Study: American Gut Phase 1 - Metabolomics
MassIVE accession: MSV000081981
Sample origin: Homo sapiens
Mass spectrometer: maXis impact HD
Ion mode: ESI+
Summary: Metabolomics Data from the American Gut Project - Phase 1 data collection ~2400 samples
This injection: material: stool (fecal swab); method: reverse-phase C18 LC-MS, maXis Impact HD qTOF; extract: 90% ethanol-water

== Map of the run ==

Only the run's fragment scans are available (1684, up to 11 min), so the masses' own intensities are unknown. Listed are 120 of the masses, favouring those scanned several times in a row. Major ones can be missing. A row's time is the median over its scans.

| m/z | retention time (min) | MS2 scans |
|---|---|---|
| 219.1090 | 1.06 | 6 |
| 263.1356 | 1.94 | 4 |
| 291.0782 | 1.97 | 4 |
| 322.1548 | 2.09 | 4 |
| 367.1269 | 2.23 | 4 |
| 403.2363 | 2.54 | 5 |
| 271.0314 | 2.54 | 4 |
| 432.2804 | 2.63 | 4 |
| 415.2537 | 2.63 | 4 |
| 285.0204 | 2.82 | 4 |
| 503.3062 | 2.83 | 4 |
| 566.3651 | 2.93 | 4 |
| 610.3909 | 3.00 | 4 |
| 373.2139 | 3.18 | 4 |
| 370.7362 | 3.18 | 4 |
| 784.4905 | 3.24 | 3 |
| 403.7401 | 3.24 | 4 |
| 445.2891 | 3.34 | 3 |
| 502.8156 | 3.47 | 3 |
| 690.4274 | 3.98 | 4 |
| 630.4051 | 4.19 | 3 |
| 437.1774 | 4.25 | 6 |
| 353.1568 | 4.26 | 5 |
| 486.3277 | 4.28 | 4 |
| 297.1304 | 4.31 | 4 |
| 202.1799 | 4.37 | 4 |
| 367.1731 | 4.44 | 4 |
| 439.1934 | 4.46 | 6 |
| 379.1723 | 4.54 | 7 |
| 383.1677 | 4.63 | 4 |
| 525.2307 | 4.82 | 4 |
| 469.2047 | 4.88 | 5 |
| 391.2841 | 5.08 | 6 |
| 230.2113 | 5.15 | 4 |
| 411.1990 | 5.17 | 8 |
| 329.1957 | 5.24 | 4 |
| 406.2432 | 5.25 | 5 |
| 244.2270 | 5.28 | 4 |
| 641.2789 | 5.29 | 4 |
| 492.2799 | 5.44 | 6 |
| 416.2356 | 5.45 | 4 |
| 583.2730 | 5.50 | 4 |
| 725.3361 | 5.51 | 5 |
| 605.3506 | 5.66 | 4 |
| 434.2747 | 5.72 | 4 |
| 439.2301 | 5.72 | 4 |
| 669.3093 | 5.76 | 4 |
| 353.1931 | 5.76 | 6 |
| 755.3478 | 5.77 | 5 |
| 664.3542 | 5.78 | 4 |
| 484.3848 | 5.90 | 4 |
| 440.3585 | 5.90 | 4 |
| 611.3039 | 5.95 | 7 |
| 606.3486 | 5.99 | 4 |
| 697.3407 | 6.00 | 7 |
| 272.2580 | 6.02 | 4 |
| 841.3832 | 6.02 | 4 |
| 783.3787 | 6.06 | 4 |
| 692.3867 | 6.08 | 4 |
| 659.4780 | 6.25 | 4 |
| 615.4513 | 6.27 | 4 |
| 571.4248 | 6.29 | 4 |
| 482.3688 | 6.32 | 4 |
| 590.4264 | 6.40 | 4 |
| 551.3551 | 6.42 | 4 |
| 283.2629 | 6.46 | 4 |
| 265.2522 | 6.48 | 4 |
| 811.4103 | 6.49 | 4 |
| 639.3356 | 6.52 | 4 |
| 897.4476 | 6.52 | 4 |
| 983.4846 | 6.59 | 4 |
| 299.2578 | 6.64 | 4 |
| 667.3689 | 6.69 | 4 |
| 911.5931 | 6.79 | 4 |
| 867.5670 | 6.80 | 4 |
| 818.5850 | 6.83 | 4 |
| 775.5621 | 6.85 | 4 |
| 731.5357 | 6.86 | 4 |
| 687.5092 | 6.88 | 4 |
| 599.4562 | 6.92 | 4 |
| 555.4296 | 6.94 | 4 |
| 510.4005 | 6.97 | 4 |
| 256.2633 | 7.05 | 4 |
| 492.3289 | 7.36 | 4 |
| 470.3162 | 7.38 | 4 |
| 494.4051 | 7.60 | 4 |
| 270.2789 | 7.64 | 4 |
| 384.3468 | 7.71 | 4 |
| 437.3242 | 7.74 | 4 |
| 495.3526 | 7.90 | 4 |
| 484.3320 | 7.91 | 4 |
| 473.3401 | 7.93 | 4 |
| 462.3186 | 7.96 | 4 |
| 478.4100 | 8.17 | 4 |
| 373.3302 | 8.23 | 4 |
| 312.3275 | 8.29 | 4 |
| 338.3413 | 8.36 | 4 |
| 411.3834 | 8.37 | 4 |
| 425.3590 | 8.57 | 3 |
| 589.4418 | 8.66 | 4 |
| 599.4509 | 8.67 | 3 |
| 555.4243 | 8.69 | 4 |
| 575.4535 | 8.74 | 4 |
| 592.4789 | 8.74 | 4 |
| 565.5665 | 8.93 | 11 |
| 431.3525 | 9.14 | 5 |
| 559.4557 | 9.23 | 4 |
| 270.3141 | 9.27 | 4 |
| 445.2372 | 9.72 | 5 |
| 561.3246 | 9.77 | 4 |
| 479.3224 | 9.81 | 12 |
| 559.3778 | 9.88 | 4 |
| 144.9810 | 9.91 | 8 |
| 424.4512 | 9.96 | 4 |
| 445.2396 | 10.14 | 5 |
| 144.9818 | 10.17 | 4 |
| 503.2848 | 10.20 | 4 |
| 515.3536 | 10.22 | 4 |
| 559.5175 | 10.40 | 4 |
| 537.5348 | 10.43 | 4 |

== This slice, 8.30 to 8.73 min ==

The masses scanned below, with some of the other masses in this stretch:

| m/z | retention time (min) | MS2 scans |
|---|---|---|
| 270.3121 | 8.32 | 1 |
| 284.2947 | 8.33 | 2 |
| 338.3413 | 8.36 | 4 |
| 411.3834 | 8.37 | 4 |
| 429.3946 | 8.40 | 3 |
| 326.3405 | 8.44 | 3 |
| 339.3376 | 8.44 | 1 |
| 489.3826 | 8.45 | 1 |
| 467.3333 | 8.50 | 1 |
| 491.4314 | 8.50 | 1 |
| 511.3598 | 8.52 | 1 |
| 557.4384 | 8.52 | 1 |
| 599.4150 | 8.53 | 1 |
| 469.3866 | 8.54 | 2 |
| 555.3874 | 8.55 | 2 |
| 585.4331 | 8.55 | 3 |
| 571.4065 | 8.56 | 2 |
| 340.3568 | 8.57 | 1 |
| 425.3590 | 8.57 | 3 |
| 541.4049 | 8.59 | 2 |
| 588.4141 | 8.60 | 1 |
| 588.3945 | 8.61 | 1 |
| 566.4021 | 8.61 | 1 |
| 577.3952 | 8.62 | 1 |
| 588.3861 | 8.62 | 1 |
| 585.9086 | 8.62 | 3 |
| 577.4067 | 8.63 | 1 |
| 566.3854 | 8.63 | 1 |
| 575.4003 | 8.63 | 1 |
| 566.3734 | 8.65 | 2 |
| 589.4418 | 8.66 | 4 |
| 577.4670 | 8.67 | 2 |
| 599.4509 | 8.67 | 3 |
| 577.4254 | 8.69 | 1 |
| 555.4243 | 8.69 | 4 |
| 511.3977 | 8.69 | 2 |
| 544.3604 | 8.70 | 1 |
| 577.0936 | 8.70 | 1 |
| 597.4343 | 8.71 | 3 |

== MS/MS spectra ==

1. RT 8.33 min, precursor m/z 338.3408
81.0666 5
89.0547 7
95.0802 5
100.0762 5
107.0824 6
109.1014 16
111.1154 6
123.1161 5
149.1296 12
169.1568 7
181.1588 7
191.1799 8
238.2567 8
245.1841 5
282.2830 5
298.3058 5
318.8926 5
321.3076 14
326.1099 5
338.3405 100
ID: The ion is C22H44NO+. This scan alone may not settle the call.

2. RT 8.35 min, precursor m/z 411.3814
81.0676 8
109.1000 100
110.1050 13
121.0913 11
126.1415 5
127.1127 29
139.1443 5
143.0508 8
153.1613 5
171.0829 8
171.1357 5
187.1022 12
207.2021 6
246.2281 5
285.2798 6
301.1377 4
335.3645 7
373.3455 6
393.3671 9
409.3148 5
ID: Best ion formula, uncertain: C26H51O3+. This scan alone may not settle the call.
Assigned peaks:
  109.1000 = C8H13+
  285.2798 = C18H37O2+
  335.3645 = C24H47+ (C2H4O3 lost)

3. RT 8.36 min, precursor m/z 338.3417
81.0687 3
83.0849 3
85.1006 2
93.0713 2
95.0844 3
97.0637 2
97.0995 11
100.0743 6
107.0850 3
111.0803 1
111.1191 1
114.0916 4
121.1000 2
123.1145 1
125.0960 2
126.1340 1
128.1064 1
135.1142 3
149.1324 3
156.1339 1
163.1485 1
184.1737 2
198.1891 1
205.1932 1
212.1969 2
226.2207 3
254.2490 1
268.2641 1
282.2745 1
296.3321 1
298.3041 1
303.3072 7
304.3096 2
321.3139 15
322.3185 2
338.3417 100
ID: The ion is C22H44NO+. This scan alone may not settle the call.

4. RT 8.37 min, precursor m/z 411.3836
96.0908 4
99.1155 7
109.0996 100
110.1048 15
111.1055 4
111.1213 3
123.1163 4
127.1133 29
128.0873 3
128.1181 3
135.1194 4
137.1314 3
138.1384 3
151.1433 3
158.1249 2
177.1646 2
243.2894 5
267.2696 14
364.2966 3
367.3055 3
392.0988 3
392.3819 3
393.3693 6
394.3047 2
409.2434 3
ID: The ion is C26H51O3+. This scan alone may not settle the call. Some main peaks are unassigned, so the spectrum may be mixed.

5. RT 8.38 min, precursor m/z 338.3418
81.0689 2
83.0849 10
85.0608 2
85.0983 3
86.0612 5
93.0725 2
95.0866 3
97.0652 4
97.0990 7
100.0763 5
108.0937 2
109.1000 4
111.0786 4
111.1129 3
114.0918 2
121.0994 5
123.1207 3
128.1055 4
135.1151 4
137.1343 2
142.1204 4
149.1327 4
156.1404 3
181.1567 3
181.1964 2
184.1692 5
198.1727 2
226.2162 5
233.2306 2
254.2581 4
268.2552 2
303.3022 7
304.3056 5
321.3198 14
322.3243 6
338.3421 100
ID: The ion is C22H44NO+.

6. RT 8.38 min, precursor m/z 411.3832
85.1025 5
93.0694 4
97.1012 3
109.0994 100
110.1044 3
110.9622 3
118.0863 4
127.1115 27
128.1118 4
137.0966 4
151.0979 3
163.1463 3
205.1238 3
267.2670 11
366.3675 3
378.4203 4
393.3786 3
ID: The ion is C26H51O3+. This scan alone may not settle the call. Some main peaks are unassigned, so the spectrum may be mixed.

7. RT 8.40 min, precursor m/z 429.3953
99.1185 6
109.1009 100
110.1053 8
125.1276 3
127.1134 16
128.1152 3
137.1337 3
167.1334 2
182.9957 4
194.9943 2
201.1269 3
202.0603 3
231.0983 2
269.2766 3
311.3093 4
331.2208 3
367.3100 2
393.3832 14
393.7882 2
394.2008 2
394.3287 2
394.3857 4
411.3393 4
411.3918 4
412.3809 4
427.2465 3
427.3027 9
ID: The ion is C26H53O4+. This scan alone may not settle the call.
Assigned peaks:
  109.1009 = C8H13+

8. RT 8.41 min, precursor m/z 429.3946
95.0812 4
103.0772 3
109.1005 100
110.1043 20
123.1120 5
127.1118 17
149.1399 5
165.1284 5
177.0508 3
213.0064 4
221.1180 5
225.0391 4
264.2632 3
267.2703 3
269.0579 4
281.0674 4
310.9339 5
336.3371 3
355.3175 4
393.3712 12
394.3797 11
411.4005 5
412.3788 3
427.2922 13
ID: The ion is C26H53O4+. This scan alone may not settle the call.
Assigned peaks:
  109.1005 = C8H13+
  127.1118 = C8H15O+
  393.3712 = C26H49O2+ (2 H2O lost)

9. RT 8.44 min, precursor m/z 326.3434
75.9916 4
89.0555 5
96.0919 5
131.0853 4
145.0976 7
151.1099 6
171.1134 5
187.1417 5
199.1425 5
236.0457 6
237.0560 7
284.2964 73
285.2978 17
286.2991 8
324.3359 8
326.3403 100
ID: The ion is C21H44NO+. This scan alone may not settle the call.

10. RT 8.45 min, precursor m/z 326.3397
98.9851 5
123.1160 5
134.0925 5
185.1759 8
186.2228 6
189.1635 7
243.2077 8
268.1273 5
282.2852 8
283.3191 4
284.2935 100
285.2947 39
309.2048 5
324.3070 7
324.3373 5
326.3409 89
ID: Ion C21H44NO+, likely [M+H]+ of C21H43NO; structure open. This scan alone may not settle the call.
Assigned peaks:
  123.1160 = C9H15+
  284.2935 = C18H38NO+ (C3H6 lost)
Ranked candidates for C21H43NO [M+H]+:
  N-propan-2-yloctadecanamide, CCCCCCCCCCCCCCCCCC(=O)NC(C)C (0.10)
  not listed (0.90)

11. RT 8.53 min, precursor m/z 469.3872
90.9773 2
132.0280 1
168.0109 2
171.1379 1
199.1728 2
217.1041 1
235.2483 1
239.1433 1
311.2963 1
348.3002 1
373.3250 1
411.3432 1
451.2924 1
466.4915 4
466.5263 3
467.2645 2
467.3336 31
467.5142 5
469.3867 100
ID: Best ion formula, uncertain: C26H54NaO5+. Another ion of the same compound would help confirm this.

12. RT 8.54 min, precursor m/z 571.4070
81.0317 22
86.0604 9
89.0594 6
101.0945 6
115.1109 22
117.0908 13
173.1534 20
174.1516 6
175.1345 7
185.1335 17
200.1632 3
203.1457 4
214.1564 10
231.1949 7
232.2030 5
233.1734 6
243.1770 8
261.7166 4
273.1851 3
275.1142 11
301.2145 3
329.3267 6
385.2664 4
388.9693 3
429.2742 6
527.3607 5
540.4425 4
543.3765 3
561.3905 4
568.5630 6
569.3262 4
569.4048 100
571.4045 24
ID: Small ions: 89.0594 C4H9O2+, 86.0604 C4H8NO+.

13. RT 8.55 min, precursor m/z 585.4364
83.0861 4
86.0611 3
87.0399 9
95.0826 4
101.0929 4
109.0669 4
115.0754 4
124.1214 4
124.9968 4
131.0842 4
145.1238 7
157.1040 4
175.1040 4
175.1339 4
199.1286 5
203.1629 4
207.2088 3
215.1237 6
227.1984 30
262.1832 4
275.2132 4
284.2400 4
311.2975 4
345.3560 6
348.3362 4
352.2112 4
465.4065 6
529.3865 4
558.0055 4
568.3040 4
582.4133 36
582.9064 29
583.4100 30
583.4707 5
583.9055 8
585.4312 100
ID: Best ion formula, uncertain: C31H62NaO8+. This scan alone may not settle the call.

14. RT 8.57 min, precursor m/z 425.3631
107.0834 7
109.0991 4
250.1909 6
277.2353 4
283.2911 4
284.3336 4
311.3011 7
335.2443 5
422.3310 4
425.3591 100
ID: Best ion formula, uncertain: C26H49O4+. This scan alone may not settle the call.

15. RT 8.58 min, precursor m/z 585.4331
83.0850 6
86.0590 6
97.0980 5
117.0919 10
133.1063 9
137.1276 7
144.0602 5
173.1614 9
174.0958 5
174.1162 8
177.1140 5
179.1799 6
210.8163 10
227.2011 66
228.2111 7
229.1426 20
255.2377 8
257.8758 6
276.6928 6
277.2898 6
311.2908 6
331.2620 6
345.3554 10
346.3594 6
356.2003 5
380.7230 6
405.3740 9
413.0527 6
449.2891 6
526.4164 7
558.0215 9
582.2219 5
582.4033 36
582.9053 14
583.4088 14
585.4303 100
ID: Best ion formula, uncertain: C31H62NaO8+. This scan alone may not settle the call.

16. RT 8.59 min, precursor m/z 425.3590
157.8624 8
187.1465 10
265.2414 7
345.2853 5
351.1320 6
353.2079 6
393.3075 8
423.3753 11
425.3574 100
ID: Best ion formula, uncertain: C24H50NaO4+. Another ion of the same compound would help confirm this.

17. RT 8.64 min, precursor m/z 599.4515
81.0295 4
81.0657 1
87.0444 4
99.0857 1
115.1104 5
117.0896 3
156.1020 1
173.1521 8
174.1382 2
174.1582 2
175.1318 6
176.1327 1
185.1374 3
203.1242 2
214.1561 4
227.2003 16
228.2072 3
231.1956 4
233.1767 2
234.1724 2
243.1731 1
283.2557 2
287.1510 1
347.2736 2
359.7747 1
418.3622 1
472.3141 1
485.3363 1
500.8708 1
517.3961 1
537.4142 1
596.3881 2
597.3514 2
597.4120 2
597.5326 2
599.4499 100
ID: Best ion formula, uncertain: C32H64NaO8+. Another ion of the same compound would help confirm this.

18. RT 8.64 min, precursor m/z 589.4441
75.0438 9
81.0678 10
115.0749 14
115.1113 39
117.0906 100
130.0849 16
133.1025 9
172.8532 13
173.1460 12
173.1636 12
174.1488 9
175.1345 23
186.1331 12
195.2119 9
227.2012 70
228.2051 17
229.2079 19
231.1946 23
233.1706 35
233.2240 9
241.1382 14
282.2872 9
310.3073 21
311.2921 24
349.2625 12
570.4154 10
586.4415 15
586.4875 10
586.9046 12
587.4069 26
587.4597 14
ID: Best ion formula, uncertain: C36H61O6+. This scan alone may not settle the call.

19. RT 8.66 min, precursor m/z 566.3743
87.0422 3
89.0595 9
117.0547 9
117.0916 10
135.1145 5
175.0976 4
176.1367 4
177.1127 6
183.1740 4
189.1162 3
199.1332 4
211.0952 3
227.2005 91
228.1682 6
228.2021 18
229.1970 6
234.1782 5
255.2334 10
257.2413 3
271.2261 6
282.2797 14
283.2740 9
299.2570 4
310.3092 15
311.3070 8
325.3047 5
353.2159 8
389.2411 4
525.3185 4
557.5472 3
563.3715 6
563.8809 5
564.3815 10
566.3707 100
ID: Small ions: 117.0916 C6H13O2+, 117.0547 C5H9O3+, 89.0595 C4H9O2+.

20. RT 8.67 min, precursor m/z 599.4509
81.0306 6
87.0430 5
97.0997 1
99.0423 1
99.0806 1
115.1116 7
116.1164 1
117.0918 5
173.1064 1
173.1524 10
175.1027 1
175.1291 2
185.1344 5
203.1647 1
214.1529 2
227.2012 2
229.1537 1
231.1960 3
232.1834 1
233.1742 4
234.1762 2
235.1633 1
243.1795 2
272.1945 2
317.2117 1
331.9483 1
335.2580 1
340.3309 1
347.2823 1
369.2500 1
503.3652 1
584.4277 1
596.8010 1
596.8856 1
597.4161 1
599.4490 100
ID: Best ion formula, uncertain: C32H64NaO8+. Another ion of the same compound would help confirm this.
Assigned peaks:
  81.0306 = C3H6NaO+
  87.0430 = C4H7O2+
  99.0423 = C3H8NaO2+
  99.0806 = C6H11O+
  115.1116 = C7H15O+
  117.0918 = C6H13O2+
  173.1524 = C10H21O2+
  203.1647 = C11H23O3+
  227.2012 = C14H27O2+
  231.1960 = C13H27O3+
  233.1742 = C12H25O4+
  317.2117 = C20H29O3+
  599.4490 = C32H64NaO8+ (precursor)

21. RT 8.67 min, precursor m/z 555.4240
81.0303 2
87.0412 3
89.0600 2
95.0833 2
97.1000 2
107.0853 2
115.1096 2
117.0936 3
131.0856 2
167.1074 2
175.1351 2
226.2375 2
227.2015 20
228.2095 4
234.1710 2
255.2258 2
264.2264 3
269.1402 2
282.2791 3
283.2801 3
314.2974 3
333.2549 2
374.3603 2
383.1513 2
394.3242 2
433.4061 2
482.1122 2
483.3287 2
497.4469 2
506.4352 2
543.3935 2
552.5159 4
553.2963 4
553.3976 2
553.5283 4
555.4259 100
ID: The ion is C30H60NaO7+. This scan alone may not settle the call.

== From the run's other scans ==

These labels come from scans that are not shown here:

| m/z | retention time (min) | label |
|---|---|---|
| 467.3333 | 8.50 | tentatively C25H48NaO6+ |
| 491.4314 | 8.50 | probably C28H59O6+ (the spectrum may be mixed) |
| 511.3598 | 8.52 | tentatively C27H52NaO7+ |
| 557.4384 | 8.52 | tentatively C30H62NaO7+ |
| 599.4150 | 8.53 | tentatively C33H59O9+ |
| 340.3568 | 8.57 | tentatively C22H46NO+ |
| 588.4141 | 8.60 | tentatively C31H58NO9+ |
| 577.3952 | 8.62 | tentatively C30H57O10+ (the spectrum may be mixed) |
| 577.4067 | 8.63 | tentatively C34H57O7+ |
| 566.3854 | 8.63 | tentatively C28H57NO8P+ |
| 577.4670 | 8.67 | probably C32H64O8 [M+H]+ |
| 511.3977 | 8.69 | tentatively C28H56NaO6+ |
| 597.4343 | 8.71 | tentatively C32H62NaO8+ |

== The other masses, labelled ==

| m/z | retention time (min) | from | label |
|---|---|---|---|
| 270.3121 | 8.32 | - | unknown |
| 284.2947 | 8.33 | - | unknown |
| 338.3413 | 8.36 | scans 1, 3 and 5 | probably C22H44NO+ |
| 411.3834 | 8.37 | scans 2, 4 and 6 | tentatively C26H51O3+ |
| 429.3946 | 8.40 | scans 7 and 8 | probably C26H53O4+ |
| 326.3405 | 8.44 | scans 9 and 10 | probably C21H43NO [M+H]+ |
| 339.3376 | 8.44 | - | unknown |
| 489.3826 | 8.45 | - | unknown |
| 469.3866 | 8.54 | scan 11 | tentatively C26H54NaO5+ |
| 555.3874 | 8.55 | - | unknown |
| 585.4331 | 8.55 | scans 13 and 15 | tentatively C31H62NaO8+ |
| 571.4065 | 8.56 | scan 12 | unknown |
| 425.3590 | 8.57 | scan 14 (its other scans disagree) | tentatively C26H49O4+ |
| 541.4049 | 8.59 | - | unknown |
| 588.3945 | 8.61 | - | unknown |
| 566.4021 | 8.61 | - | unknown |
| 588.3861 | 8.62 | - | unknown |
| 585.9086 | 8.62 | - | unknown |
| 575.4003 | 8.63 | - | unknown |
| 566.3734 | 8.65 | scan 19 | unknown |
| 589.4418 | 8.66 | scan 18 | tentatively C36H61O6+ |
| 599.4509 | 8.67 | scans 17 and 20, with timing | probably [M+Na]+ of the molecule that gives 577.4670 (C32H64O8) |
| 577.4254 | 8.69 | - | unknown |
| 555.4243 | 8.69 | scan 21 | probably C30H60NaO7+ |
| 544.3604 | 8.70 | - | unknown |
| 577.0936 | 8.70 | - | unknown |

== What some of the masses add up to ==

- At 8.67 min, 2 masses probably come from one molecule, C32H64O8: 577.4670 [M+H]+ and 599.4509 [M+Na]+.